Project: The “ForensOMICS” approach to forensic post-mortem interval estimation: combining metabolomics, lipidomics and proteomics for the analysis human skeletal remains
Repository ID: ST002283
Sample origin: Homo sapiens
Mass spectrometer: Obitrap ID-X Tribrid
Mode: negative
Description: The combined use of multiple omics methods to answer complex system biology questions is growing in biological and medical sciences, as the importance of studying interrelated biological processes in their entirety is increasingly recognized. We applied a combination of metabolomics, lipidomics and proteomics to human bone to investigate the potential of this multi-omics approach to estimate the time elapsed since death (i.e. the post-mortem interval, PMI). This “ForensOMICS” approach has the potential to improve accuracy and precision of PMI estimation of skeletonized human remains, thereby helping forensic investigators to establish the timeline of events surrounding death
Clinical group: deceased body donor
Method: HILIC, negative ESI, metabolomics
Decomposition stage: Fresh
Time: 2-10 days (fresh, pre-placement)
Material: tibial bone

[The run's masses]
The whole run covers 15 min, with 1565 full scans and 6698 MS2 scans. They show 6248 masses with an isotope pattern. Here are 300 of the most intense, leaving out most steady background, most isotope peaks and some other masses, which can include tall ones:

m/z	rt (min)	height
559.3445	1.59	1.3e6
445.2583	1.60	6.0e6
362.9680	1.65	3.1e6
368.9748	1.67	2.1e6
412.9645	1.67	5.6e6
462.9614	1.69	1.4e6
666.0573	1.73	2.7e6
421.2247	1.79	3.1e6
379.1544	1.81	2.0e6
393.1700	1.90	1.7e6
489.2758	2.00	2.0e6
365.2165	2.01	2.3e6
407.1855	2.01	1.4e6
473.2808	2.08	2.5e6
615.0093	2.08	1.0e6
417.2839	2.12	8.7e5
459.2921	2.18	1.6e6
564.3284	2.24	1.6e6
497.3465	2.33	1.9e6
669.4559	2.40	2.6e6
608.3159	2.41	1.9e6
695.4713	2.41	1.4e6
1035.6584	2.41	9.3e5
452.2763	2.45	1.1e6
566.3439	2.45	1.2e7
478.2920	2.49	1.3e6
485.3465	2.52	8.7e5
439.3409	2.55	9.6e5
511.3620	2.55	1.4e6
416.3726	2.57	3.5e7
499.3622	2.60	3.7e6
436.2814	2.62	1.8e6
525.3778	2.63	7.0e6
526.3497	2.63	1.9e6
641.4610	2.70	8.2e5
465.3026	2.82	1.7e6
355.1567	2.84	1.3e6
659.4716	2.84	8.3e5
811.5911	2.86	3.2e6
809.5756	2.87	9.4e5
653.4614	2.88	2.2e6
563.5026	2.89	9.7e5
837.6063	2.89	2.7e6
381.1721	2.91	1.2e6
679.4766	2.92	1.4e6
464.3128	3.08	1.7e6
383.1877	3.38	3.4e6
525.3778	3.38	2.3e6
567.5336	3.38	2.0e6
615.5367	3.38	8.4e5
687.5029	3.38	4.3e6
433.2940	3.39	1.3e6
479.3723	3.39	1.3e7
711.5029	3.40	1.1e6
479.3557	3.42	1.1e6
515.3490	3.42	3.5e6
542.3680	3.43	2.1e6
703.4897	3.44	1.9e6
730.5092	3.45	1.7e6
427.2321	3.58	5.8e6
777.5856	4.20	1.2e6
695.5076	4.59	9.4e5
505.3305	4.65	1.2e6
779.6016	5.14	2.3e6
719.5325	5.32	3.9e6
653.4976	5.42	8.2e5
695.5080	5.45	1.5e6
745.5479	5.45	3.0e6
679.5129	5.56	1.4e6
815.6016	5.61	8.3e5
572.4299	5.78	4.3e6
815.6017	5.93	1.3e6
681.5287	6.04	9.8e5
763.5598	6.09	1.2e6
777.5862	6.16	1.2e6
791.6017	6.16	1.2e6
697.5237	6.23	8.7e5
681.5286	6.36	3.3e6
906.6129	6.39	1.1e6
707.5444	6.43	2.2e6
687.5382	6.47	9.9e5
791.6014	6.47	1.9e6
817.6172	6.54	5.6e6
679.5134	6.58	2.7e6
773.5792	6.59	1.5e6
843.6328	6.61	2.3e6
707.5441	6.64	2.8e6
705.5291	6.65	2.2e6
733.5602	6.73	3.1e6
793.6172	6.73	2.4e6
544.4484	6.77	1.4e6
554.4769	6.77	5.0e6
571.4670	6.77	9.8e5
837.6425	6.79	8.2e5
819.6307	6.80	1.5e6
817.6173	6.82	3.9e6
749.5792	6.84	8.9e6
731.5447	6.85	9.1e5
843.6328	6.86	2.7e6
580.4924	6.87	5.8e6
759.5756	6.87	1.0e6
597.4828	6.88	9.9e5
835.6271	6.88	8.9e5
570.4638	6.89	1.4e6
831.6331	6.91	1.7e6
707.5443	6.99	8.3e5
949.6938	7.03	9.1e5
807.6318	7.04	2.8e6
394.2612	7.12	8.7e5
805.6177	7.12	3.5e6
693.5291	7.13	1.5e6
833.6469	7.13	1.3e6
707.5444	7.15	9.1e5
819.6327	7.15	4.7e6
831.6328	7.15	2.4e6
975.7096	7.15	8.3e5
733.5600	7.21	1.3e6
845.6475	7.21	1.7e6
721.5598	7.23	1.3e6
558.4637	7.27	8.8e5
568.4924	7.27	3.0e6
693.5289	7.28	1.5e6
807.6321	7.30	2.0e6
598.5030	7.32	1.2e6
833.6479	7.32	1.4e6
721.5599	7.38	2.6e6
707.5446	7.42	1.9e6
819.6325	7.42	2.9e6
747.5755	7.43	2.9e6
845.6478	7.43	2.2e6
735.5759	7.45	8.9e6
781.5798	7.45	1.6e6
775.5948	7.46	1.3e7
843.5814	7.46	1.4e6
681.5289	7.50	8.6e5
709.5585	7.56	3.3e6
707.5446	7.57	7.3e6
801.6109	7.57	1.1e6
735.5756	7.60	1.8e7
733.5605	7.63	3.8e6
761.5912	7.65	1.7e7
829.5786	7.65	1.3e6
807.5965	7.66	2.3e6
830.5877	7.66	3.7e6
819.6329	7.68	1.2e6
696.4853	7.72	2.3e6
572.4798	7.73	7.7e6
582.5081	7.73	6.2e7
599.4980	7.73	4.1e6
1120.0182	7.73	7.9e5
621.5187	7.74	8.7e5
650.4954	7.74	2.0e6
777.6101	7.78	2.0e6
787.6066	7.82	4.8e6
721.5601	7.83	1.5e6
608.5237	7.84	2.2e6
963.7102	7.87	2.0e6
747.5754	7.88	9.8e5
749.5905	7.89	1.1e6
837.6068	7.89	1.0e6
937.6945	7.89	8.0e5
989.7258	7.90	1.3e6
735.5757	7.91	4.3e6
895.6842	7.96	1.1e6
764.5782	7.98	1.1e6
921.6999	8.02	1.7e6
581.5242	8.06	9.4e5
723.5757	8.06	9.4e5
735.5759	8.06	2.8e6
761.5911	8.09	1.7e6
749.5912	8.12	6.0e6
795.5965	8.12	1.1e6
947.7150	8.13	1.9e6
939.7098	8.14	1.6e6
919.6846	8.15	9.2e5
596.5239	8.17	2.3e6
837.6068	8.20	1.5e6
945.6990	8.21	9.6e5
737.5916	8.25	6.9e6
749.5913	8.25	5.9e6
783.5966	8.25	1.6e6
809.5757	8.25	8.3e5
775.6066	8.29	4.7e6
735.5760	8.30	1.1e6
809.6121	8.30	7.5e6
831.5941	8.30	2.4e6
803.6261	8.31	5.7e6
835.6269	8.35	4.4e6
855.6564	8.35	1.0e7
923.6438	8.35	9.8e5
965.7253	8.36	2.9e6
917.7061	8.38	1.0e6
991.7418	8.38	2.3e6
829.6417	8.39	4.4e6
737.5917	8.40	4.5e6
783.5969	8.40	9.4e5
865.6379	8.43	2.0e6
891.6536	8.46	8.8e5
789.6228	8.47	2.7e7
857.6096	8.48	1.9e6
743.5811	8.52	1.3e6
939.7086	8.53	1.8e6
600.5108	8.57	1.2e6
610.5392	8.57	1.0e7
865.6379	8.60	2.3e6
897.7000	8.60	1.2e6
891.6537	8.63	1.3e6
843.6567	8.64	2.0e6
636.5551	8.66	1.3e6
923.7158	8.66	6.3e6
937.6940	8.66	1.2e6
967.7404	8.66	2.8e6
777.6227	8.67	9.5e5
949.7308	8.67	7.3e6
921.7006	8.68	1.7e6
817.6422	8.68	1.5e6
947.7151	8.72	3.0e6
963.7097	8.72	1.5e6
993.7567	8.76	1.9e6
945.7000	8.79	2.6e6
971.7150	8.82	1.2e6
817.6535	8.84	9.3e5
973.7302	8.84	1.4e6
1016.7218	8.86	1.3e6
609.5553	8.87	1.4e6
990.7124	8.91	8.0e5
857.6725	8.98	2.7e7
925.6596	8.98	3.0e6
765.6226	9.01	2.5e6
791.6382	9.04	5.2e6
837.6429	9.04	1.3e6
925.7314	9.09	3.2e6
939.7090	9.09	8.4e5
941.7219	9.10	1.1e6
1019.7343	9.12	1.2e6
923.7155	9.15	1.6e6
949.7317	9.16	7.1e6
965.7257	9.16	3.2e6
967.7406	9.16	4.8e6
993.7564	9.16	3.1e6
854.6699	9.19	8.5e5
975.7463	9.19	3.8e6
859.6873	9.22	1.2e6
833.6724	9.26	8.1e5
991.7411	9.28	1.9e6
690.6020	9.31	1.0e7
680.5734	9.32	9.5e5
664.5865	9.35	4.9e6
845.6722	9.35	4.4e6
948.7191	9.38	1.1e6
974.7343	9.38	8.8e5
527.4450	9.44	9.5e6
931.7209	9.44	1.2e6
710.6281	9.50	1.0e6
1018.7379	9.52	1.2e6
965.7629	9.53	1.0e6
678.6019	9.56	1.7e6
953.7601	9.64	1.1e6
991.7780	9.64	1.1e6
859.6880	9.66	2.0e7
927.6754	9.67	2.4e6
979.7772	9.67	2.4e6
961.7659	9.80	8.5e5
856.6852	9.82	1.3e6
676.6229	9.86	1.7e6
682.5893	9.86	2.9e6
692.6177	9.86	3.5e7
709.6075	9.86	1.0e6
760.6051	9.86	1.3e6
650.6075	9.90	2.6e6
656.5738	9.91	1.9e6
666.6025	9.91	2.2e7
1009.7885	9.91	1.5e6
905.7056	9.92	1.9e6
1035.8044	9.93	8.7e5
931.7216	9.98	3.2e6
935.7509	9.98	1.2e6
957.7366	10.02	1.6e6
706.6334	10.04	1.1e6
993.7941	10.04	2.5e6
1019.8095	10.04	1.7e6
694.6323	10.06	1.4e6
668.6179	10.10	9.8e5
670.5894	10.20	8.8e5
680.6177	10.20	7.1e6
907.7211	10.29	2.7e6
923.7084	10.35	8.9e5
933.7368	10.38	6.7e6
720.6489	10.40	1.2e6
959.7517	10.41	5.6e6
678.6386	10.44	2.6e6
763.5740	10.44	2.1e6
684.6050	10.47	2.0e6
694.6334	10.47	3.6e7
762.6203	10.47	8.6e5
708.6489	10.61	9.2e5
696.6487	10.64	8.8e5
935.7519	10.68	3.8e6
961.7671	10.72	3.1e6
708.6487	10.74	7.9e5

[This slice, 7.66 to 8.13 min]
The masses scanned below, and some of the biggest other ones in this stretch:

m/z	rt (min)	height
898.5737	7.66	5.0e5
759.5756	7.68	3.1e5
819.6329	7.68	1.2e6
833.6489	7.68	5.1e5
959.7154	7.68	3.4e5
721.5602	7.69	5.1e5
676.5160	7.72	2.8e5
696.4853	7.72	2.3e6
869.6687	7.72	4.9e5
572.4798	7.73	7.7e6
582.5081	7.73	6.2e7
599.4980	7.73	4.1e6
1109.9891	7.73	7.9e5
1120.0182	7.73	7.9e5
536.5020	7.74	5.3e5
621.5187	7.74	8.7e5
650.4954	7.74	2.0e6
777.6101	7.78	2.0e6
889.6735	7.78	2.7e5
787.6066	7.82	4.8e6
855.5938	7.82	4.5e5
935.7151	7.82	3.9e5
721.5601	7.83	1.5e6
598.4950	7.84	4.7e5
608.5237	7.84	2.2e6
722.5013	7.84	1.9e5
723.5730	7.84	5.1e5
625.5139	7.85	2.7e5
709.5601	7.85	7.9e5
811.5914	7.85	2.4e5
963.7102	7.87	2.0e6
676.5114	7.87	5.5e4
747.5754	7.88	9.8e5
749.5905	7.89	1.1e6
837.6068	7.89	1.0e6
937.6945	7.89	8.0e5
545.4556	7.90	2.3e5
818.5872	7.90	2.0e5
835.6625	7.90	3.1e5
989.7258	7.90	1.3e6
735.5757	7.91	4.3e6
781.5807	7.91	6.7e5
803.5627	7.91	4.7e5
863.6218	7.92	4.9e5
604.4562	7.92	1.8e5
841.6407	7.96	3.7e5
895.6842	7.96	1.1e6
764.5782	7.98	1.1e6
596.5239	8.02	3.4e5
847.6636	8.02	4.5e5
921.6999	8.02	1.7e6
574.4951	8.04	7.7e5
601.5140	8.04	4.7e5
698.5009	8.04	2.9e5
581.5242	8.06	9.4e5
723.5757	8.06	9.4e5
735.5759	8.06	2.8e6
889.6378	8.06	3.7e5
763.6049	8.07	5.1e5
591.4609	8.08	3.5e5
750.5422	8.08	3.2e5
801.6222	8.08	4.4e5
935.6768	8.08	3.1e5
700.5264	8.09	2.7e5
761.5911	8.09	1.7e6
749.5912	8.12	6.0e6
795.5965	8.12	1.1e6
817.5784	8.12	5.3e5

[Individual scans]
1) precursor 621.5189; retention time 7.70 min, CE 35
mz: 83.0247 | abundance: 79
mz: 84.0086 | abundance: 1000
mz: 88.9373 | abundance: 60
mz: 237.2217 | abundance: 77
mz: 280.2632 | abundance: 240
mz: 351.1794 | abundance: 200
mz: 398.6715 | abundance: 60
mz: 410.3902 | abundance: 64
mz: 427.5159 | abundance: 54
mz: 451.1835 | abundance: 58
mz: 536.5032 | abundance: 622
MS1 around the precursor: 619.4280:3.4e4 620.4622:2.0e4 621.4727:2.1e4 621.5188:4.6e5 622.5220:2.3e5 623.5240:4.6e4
Best formula C35H66N2O3 as [M+CH3COO]-; not identified further.
Peak assignments:
  83.0247: C3H3N2O-
  84.0086: C3H2NO2-
  237.2217: C16H29O-
  280.2632: C18H34NO-
  536.5032: C34H66NO3- (loss of C3H3NO2)

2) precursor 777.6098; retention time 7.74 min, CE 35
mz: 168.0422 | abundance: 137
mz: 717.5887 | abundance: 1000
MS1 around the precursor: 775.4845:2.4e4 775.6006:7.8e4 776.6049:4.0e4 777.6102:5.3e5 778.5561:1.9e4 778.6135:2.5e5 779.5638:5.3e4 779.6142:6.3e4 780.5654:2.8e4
[M+HCOO]- of SM 36:0;O2, C41H85N2O6P. (p = 0.91).
Peak assignments:
  168.0422: C4H11NO4P-
  717.5887: C40H82N2O6P- (loss of C2H4O2)

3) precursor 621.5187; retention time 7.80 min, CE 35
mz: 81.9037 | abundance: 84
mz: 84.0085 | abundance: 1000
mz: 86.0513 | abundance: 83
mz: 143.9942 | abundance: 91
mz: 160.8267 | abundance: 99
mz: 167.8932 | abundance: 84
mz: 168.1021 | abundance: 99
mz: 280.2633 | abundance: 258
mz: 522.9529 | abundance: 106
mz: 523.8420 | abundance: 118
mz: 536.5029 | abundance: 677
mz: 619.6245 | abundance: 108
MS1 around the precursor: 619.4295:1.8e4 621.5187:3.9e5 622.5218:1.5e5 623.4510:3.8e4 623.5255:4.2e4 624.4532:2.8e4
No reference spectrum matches. Formula candidates: C37H69N2O5-, score 0.74. The first would be C35H66N2O3 as [M+CH3COO]-. If C37H69N2O5-: assigned ions: 536.5029 C34H66NO3-, 280.2633 C18H34NO-, 168.1021 C9H14NO2-, 84.0085 C3H2NO2-.

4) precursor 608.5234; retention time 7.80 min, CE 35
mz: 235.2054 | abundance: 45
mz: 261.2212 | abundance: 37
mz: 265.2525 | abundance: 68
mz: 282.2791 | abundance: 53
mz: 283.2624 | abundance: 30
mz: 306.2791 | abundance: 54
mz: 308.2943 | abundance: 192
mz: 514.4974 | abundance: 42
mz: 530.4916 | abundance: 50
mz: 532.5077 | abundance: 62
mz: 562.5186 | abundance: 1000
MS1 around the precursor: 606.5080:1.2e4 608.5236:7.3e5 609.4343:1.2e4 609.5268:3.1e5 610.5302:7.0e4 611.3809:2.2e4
The ion is C37H70NO5-. (p = 1.00). Class: Fatty Acyls.
Peak assignments:
  235.2054: C16H27O-
  265.2525: C18H33O-
  282.2791: C18H36NO-
  306.2791: C20H36NO-
  308.2943: C20H38NO-
  514.4974: C35H64NO- (loss of C2H6O4)
  530.4916: C35H64NO2- (loss of C2H6O3)
  532.5077: C35H66NO2- (loss of C2H4O3)
  562.5186: C36H68NO3- (loss of CH2O2)

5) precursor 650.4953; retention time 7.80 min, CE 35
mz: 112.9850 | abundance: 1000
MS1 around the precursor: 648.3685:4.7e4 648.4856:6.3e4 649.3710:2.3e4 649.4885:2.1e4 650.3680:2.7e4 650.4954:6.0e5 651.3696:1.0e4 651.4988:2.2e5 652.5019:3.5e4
Tentatively the lipid Cer 34:1;O2 (C34H67NO3, [M+CF3COO]-). Another ion of the same compound would help confirm this. (p = 0.56).
Peak assignments:
  112.9850: C2F3O2-

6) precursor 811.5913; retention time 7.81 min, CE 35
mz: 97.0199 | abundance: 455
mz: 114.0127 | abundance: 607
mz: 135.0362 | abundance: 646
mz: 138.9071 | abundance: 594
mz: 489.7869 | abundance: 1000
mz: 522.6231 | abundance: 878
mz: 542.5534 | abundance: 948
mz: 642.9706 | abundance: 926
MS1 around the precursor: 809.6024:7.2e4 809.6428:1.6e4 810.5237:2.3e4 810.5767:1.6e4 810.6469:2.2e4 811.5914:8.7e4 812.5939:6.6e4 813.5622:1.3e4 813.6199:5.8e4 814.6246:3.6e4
Best ion formula, uncertain: C43H85N2NaO8P-. Another ion of the same compound would help confirm this.

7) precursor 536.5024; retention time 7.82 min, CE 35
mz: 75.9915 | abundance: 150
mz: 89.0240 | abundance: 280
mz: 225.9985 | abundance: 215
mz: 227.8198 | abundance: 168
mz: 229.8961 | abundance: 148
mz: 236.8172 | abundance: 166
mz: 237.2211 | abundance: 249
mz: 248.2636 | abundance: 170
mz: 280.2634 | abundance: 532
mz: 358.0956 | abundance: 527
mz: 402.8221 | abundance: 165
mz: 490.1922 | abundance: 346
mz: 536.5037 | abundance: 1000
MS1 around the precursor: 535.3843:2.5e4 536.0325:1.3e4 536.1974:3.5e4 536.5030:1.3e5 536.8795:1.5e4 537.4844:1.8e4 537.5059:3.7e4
Comes out with scan 5, and the two masses fit one molecule, C34H67NO3, as [M+CF3COO]- there and [M-H]- here. The ion is then C34H66NO3-.

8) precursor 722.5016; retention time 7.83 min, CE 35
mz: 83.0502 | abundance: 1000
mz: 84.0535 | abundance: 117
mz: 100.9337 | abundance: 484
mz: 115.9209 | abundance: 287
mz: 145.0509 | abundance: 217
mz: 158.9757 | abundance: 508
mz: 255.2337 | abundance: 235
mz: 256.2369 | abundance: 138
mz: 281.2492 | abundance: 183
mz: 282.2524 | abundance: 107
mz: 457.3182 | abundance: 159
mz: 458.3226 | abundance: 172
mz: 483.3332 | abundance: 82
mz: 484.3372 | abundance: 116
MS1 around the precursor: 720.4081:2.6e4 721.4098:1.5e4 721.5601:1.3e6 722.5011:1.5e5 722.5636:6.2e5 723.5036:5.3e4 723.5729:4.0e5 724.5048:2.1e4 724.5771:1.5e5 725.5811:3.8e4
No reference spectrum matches. No formula scored well. The spectrum may be mixed.

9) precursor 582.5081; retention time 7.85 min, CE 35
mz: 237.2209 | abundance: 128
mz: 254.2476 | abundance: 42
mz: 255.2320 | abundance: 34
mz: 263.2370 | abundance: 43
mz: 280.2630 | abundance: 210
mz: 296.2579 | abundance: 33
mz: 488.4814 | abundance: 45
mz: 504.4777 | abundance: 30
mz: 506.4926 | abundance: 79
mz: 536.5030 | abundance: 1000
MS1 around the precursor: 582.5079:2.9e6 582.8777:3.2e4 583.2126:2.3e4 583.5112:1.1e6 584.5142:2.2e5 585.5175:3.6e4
Comes out with scan 5, and the two masses fit one molecule, C34H67NO3, as [M+CF3COO]- there and [M+HCOO]- here. So this ion is probably C35H68NO5-.
Peak assignments:
  237.2209: C16H29O-
  254.2476: C16H32NO-
  263.2370: C18H31O-
  280.2630: C18H34NO-
  488.4814: C33H62NO- (loss of C2H6O4)
  506.4926: C33H64NO2- (loss of C2H4O3)
  536.5030: C34H66NO3- (loss of CH2O2)

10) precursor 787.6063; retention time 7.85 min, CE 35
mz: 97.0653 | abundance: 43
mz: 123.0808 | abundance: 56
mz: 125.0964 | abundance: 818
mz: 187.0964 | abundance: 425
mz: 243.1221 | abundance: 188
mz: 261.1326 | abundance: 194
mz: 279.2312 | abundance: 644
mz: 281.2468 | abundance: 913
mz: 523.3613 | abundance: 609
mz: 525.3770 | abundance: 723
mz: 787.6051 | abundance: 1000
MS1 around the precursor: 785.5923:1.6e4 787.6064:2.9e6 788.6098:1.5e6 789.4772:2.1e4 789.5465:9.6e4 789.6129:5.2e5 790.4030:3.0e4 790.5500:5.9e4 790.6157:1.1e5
Best ion formula, uncertain: C48H83O8-.
Peak assignments:
  97.0653: C6H9O-
  123.0808: C8H11O-
  125.0964: C8H13O-
  187.0964: C9H15O4-
  243.1221: C12H19O5-
  261.1326: C12H21O6-
  279.2312: C18H31O2-
  281.2468: C18H33O2-
  523.3613: C30H51O7-
  525.3770: C30H53O7-
  787.6051: precursor

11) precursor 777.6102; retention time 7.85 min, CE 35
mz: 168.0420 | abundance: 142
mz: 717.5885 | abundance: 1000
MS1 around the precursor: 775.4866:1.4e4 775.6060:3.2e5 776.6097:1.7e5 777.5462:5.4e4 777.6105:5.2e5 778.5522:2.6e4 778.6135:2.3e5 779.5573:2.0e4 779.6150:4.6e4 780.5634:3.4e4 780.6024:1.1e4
[M+HCOO]- of SM 36:0;O2, C41H85N2O6P (rule-based lipid annotation).
Peak assignments:
  168.0420: C4H11NO4P-
  717.5885: C40H82N2O6P- (loss of C2H4O2)

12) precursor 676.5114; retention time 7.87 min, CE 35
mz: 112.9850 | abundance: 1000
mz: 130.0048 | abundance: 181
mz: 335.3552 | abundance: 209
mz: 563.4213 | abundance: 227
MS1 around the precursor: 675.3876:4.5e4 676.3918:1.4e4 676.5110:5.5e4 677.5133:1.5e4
Best ion formula, uncertain: C38H71NNaO7-. Another ion of the same compound would help confirm this. (p = 0.60).
Peak assignments:
  112.9850: C2H2NaO4-

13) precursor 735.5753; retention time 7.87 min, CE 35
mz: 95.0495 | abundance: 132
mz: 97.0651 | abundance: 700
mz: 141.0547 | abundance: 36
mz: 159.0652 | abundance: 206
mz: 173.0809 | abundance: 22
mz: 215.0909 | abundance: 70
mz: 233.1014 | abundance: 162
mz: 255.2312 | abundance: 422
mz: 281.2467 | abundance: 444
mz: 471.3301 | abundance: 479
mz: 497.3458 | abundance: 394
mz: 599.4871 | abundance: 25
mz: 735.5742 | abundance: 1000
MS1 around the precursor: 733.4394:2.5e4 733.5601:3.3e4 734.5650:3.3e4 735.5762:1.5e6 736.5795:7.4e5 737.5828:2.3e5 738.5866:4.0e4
The ion is C44H79O8-. (p = 0.99).
Peak assignments:
  95.0495: C6H7O-
  97.0651: C6H9O-
  141.0547: C7H9O3-
  159.0652: C7H11O4-
  215.0909: C10H15O5-
  233.1014: C10H17O6-
  255.2312: C16H31O2-
  281.2467: C18H33O2-
  471.3301: C26H47O7-
  497.3458: C28H49O7-
  735.5742: precursor

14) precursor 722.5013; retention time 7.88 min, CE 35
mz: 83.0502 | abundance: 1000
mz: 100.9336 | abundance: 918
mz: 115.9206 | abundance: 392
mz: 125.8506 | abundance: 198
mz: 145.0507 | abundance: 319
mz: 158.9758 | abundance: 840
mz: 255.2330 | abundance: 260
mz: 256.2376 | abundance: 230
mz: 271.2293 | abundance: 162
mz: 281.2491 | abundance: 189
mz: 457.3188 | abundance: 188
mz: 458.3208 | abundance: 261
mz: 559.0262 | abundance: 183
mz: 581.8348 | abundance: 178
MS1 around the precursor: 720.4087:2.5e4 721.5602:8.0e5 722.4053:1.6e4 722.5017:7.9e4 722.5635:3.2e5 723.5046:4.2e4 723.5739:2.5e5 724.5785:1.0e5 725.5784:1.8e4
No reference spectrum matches. No formula scored well. The spectrum may be mixed.

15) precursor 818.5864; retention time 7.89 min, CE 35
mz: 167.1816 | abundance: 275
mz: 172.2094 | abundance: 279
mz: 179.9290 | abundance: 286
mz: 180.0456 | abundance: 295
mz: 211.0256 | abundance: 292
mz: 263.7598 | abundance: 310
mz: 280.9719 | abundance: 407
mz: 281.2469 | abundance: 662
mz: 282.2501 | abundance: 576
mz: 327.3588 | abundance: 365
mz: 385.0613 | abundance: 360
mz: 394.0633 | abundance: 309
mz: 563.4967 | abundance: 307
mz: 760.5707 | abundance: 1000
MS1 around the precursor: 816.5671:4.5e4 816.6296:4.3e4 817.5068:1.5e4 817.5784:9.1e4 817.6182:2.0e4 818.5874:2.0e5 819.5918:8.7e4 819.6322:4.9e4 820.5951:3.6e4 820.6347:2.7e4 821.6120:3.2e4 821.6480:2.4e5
The ion is C44H85NO10P-. This scan alone may not settle the call.

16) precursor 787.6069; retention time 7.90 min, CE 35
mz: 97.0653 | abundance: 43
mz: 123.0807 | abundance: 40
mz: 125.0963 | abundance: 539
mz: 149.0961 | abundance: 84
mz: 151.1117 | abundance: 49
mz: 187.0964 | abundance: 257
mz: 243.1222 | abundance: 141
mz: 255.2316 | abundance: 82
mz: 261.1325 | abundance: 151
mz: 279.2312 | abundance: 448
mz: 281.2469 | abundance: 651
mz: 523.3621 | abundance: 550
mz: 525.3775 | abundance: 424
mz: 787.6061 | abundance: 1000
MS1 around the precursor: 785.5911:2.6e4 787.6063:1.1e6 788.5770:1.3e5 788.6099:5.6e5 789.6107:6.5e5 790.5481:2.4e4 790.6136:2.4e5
Best ion formula, uncertain: C48H83O8-.
Peak assignments:
  97.0653: C6H9O-
  123.0807: C8H11O-
  125.0963: C8H13O-
  149.0961: C10H13O-
  151.1117: C10H15O-
  187.0964: C9H15O4-
  243.1222: C12H19O5-
  255.2316: C16H31O2-
  261.1325: C12H21O6-
  279.2312: C18H31O2-
  281.2469: C18H33O2-
  523.3621: C30H51O7-
  525.3775: C30H53O7-
  787.6061: precursor

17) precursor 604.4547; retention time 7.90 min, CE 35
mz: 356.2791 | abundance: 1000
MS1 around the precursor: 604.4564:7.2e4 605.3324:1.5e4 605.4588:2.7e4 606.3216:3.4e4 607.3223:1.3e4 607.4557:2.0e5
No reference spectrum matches. Formula candidates: C36H62NO6-, score 0.20.

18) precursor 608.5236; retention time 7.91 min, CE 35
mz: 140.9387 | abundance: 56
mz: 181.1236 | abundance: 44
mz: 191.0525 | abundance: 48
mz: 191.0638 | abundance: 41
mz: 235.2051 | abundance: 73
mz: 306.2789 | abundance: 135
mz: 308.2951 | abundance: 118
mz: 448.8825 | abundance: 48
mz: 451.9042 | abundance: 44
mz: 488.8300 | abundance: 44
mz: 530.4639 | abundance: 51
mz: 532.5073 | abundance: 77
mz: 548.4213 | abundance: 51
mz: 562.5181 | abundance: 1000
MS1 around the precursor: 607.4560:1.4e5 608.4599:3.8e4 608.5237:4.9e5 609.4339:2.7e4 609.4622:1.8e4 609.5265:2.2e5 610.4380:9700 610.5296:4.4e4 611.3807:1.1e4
The ion is C37H70NO5-. (p = 1.00).
Peak assignments:
  235.2051: C16H27O-
  306.2789: C20H36NO-
  308.2951: C20H38NO-
  532.5073: C35H66NO2- (loss of C2H4O3)
  562.5181: C36H68NO3- (loss of CH2O2)

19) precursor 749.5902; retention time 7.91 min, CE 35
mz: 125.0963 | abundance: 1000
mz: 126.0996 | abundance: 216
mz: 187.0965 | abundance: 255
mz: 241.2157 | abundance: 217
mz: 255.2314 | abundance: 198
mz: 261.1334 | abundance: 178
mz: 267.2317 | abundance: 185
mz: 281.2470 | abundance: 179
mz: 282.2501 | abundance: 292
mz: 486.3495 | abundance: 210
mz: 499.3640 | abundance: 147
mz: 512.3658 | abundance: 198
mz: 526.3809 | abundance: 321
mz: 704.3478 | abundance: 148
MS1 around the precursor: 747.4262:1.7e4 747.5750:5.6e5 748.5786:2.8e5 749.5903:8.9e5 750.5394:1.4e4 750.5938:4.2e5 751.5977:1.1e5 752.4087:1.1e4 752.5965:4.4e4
The ion is C45H81O8-. This scan alone may not settle the call.

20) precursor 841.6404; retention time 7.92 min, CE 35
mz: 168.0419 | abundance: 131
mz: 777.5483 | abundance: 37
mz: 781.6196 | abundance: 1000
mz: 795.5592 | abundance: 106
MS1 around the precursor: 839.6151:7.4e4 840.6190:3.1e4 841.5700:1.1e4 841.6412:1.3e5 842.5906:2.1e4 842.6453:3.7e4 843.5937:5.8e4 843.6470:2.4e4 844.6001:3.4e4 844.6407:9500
The ion is best explained as C47H90N2O8P-.
Peak assignments:
  168.0419: C4H11NO4P-
  781.6196: C45H86N2O6P- (loss of C2H4O2)

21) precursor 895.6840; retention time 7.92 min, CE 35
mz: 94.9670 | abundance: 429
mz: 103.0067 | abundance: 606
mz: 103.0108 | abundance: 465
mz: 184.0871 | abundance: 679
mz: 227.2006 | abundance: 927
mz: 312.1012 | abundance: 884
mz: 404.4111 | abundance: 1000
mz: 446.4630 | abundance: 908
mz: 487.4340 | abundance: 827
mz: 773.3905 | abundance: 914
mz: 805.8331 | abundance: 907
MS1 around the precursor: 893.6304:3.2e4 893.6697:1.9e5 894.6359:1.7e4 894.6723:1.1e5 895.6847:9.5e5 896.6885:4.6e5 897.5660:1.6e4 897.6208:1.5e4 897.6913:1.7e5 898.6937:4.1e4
Best ion formula, uncertain: C52H95O11-. Another ion of the same compound would help confirm this. Some main peaks are unassigned, so the spectrum may be mixed.

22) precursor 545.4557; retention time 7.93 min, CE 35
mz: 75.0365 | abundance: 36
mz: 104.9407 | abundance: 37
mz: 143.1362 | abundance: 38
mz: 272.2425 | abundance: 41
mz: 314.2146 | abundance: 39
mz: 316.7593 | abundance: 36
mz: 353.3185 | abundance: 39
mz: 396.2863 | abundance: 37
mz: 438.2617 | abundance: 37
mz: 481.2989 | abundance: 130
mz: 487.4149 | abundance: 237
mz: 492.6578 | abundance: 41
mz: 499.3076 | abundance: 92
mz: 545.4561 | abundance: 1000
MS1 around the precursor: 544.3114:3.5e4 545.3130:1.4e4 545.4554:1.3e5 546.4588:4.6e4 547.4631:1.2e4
Best ion formula, uncertain: C35H61O4-.

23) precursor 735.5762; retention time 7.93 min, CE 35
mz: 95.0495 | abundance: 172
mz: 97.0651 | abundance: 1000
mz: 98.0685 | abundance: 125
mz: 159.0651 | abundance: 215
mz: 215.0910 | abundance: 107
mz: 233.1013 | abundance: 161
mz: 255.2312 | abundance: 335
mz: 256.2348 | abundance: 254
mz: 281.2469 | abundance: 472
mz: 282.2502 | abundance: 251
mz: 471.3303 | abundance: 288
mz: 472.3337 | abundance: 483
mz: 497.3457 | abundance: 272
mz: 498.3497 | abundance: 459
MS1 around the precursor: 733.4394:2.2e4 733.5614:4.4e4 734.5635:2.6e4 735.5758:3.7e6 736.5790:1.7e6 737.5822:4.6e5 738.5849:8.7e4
Elutes with scan 19, and together they fit one molecule, C43H78O6, as [M+CH3COO]- there and [M+HCOO]- here. The ion is then C44H79O8-.
Peak assignments:
  95.0495: C6H7O-
  97.0651: C6H9O-
  159.0651: C7H11O4-
  215.0910: C10H15O5-
  233.1013: C10H17O6-
  255.2312: C16H31O2-
  281.2469: C18H33O2-
  471.3303: C26H47O7-
  497.3457: C28H49O7-

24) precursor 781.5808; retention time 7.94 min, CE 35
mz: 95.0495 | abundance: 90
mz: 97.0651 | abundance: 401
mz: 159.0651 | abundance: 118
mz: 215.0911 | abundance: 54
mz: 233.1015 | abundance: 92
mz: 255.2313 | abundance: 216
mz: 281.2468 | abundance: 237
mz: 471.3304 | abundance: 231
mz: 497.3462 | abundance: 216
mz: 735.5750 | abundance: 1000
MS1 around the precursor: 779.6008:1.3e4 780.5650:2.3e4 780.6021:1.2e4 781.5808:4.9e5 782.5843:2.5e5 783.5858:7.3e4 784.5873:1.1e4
Comes out with scan 13, and together they fit one molecule, C44H80O8, as [M-H]- there and [M+HCOO]- here. So this ion is probably C45H81O10-.
Peak assignments:
  95.0495: C6H7O-
  97.0651: C6H9O-
  159.0651: C7H11O4-
  215.0911: C10H15O5-
  233.1015: C10H17O6-
  255.2313: C16H31O2-
  281.2468: C18H33O2-
  471.3304: C26H47O7-
  497.3462: C28H49O7-
  735.5750: C44H79O8- (loss of CH2O2)

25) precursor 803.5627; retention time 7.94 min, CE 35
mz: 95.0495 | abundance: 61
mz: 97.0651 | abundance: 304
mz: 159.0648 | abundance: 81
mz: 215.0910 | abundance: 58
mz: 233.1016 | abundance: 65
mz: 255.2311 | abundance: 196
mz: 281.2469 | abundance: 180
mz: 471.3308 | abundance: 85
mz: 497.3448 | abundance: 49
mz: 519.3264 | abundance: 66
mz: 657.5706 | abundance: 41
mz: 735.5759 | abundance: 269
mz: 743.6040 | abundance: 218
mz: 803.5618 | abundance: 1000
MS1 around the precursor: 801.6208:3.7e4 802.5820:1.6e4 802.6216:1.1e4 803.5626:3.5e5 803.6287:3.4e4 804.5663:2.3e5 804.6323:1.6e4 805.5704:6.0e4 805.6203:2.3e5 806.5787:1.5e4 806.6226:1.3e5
Comes out with scan 13, and the two masses fit one molecule, C44H80O8, as [M-H]- there and [M-H+HCOONa]- here. So this ion is probably C45H80NaO10-.
Peak assignments:
  95.0495: C6H7O-
  97.0651: C6H9O-
  159.0648: C7H11O4-
  215.0910: C10H15O5-
  233.1016: C10H17O6-
  255.2311: C16H31O2-
  281.2469: C18H33O2-
  471.3308: C26H47O7-
  519.3264: C28H48NaO7-
  735.5759: C44H79O8- (loss of CHNaO2)
  803.5618: precursor

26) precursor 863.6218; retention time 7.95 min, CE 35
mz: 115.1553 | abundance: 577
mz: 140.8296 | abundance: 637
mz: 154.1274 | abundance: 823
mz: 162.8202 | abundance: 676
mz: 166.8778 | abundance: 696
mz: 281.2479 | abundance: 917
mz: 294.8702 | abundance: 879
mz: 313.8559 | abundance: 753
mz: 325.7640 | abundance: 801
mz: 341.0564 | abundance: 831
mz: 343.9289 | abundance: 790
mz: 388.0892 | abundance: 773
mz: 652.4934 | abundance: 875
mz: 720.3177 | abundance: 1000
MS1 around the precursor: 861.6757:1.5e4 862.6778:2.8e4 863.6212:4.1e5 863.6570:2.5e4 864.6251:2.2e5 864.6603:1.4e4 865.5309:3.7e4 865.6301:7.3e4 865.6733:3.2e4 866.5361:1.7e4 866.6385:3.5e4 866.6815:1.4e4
The ion is C47H89N2NaO8P-. Another ion of the same compound would help confirm this. Some main peaks are unassigned, so the spectrum may be mixed.

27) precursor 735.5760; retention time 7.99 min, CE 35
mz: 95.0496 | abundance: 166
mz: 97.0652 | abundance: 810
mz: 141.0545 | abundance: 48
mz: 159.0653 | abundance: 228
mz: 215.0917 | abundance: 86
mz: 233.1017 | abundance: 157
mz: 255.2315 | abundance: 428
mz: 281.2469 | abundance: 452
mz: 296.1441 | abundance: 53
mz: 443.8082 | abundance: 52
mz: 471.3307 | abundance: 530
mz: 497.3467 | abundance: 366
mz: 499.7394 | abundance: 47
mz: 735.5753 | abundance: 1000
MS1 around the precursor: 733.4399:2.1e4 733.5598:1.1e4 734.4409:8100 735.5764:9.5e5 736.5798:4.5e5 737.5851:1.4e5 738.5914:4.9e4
Appears at about the same time as scan 19, and together they fit one molecule, C43H78O6, as [M+CH3COO]- there and [M+HCOO]- here. The ion is then C44H79O8-.
Peak assignments:
  95.0496: C6H7O-
  97.0652: C6H9O-
  141.0545: C7H9O3-
  159.0653: C7H11O4-
  215.0917: C10H15O5-
  233.1017: C10H17O6-
  255.2315: C16H31O2-
  281.2469: C18H33O2-
  471.3307: C26H47O7-
  497.3467: C28H49O7-
  735.5753: precursor

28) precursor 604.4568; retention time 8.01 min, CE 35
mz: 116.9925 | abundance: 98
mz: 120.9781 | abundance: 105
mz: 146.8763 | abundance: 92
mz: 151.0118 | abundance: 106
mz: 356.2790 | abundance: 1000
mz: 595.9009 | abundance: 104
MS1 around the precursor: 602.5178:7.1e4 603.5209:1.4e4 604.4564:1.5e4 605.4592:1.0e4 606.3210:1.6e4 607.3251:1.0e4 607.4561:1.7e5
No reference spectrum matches. Formula candidates: C36H62NO6-, score 0.60. The first would be C36H63NO6 as [M-H]-.

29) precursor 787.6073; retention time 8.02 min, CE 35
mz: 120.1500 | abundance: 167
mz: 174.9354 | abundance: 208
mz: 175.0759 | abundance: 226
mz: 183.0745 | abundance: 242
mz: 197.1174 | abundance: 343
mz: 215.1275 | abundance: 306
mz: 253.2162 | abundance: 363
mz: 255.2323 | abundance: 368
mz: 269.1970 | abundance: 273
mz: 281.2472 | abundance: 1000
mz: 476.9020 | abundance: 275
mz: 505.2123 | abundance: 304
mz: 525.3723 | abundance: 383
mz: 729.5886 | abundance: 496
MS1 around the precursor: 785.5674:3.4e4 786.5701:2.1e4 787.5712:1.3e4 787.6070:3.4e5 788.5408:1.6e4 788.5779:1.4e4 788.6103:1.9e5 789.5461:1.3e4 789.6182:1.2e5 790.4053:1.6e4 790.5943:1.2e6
Best ion formula, uncertain: C48H83O8-.
Peak assignments:
  175.0759: C11H11O2-
  197.1174: C11H17O3-
  215.1275: C11H19O4-
  253.2162: C16H29O2-
  255.2323: C16H31O2-
  281.2472: C18H33O2-

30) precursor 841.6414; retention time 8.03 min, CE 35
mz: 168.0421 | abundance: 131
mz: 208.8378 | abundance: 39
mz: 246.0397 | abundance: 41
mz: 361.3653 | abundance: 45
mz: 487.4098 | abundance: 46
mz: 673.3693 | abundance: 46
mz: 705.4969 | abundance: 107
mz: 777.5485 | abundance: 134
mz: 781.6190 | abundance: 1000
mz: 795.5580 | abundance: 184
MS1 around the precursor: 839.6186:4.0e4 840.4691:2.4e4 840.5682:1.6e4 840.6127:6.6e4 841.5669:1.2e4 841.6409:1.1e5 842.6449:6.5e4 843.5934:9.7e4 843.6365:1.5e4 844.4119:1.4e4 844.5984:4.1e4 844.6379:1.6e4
The ion is C47H90N2O8P-. (p = 0.99).
Peak assignments:
  168.0421: C4H11NO4P-
  246.0397: C12H8NO5-
  487.4098: C27H55N2O5-
  781.6190: C45H86N2O6P- (loss of C2H4O2)

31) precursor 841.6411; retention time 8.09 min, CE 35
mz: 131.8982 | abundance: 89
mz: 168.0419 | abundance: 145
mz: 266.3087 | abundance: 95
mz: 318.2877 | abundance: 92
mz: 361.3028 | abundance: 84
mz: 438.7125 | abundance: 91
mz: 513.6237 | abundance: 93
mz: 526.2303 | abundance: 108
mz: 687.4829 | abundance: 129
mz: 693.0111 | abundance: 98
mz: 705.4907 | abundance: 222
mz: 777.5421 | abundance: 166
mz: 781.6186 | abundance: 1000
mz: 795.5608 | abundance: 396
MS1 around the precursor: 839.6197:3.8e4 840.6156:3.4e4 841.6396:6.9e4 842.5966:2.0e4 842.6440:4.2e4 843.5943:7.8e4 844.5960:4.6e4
Formula only (level 4): ion C47H90N2O8P-; adduct uncertain.
Peak assignments:
  168.0419: C4H11NO4P-
  687.4829: C37H70NO8P-•
  781.6186: C45H86N2O6P- (loss of C2H4O2)

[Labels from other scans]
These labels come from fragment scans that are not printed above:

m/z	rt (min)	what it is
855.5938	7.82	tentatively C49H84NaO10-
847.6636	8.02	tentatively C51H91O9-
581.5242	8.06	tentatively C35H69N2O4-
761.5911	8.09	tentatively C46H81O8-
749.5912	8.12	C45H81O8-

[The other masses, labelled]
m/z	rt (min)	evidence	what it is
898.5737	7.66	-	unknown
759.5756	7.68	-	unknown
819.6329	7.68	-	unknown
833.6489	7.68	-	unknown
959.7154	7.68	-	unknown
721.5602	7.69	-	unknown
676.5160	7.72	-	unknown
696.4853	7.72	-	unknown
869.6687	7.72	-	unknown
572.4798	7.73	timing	probably [M+Cl]- of the molecule that gives 650.4954 (tentatively Cer 34:1;O2)
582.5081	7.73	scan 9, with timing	probably [M+HCOO]- of the molecule that gives 650.4954 (tentatively Cer 34:1;O2)
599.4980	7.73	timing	probably [M+NO3]- of the molecule that gives 650.4954 (tentatively Cer 34:1;O2)
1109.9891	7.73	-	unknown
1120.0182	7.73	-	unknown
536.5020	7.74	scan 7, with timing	probably [M-H]- of the molecule that gives 650.4954 (tentatively Cer 34:1;O2)
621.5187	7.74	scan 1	probably C35H66N2O3 [M+CH3COO]-
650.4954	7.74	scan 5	tentatively Cer 34:1;O2, C34H67NO3 [M+CF3COO]-
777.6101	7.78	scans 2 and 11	SM 36:0;O2, C41H85N2O6P [M+HCOO]-
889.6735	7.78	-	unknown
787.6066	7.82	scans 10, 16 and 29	tentatively C48H83O8-
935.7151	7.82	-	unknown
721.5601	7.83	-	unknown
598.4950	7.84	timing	probably [M+Cl]- of the molecule that gives 608.5237 (C36H69NO3)
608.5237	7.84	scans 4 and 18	C37H70NO5-, which with 598.4950 and 625.5139 fits [M+HCOO]- of C36H69NO3
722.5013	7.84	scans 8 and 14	unknown
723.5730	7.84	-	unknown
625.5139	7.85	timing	probably [M+NO3]- of the molecule that gives 608.5237 (C36H69NO3)
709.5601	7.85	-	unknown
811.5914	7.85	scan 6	tentatively C43H85N2NaO8P-
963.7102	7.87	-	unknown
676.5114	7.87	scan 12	tentatively C38H71NNaO7-
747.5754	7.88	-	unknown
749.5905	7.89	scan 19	probably C45H81O8-
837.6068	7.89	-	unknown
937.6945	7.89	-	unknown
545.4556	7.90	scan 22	tentatively C35H61O4-
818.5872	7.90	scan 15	probably C44H85NO10P-
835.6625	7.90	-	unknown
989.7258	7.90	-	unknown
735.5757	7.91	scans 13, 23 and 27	C44H79O8-, which with 781.5807 and 803.5627 fits [M-H]- of C44H80O8
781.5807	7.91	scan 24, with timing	probably [M+HCOO]- of the molecule that gives 735.5757 (C44H80O8)
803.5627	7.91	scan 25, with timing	probably [M-H+HCOONa]- of the molecule that gives 735.5757 (C44H80O8)
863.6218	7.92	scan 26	probably C47H89N2NaO8P- (the spectrum may be mixed)
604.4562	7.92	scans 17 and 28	unknown
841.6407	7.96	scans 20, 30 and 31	C47H90N2O8P-
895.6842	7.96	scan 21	tentatively C52H95O11- (the spectrum may be mixed)
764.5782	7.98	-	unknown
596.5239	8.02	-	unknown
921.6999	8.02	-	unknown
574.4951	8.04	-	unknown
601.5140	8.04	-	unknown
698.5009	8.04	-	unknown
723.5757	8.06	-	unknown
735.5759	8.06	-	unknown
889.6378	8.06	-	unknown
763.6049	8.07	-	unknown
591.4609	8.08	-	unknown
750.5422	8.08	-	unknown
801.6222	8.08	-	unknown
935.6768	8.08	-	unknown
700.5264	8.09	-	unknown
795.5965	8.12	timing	probably [M+HCOO]- of the molecule that gives 749.5912 (C45H82O8)
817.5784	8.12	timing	probably [M-H+HCOONa]- of the molecule that gives 749.5912 (C45H82O8)

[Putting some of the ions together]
- At 7.74 min, 5 masses probably come from one molecule, tentatively Cer 34:1;O2 (C34H67NO3): 650.4954 [M+CF3COO]-, 536.5020 [M-H]-, 582.5081 [M+HCOO]-, 572.4798 [M+Cl]- and 599.4980 [M+NO3]-.
- At 7.84 min, 3 masses probably come from one molecule, C36H69NO3: 608.5237 [M+HCOO]-, 598.4950 [M+Cl]- and 625.5139 [M+NO3]-.
- At 7.91 min, 3 masses probably come from one molecule, C44H80O8: 735.5757 [M-H]-, 781.5807 [M+HCOO]- and 803.5627 [M-H+HCOONa]-.
- At 8.12 min, 3 masses probably come from one molecule, C45H82O8: 749.5912 [M-H]-, 795.5965 [M+HCOO]- and 817.5784 [M-H+HCOONa]-.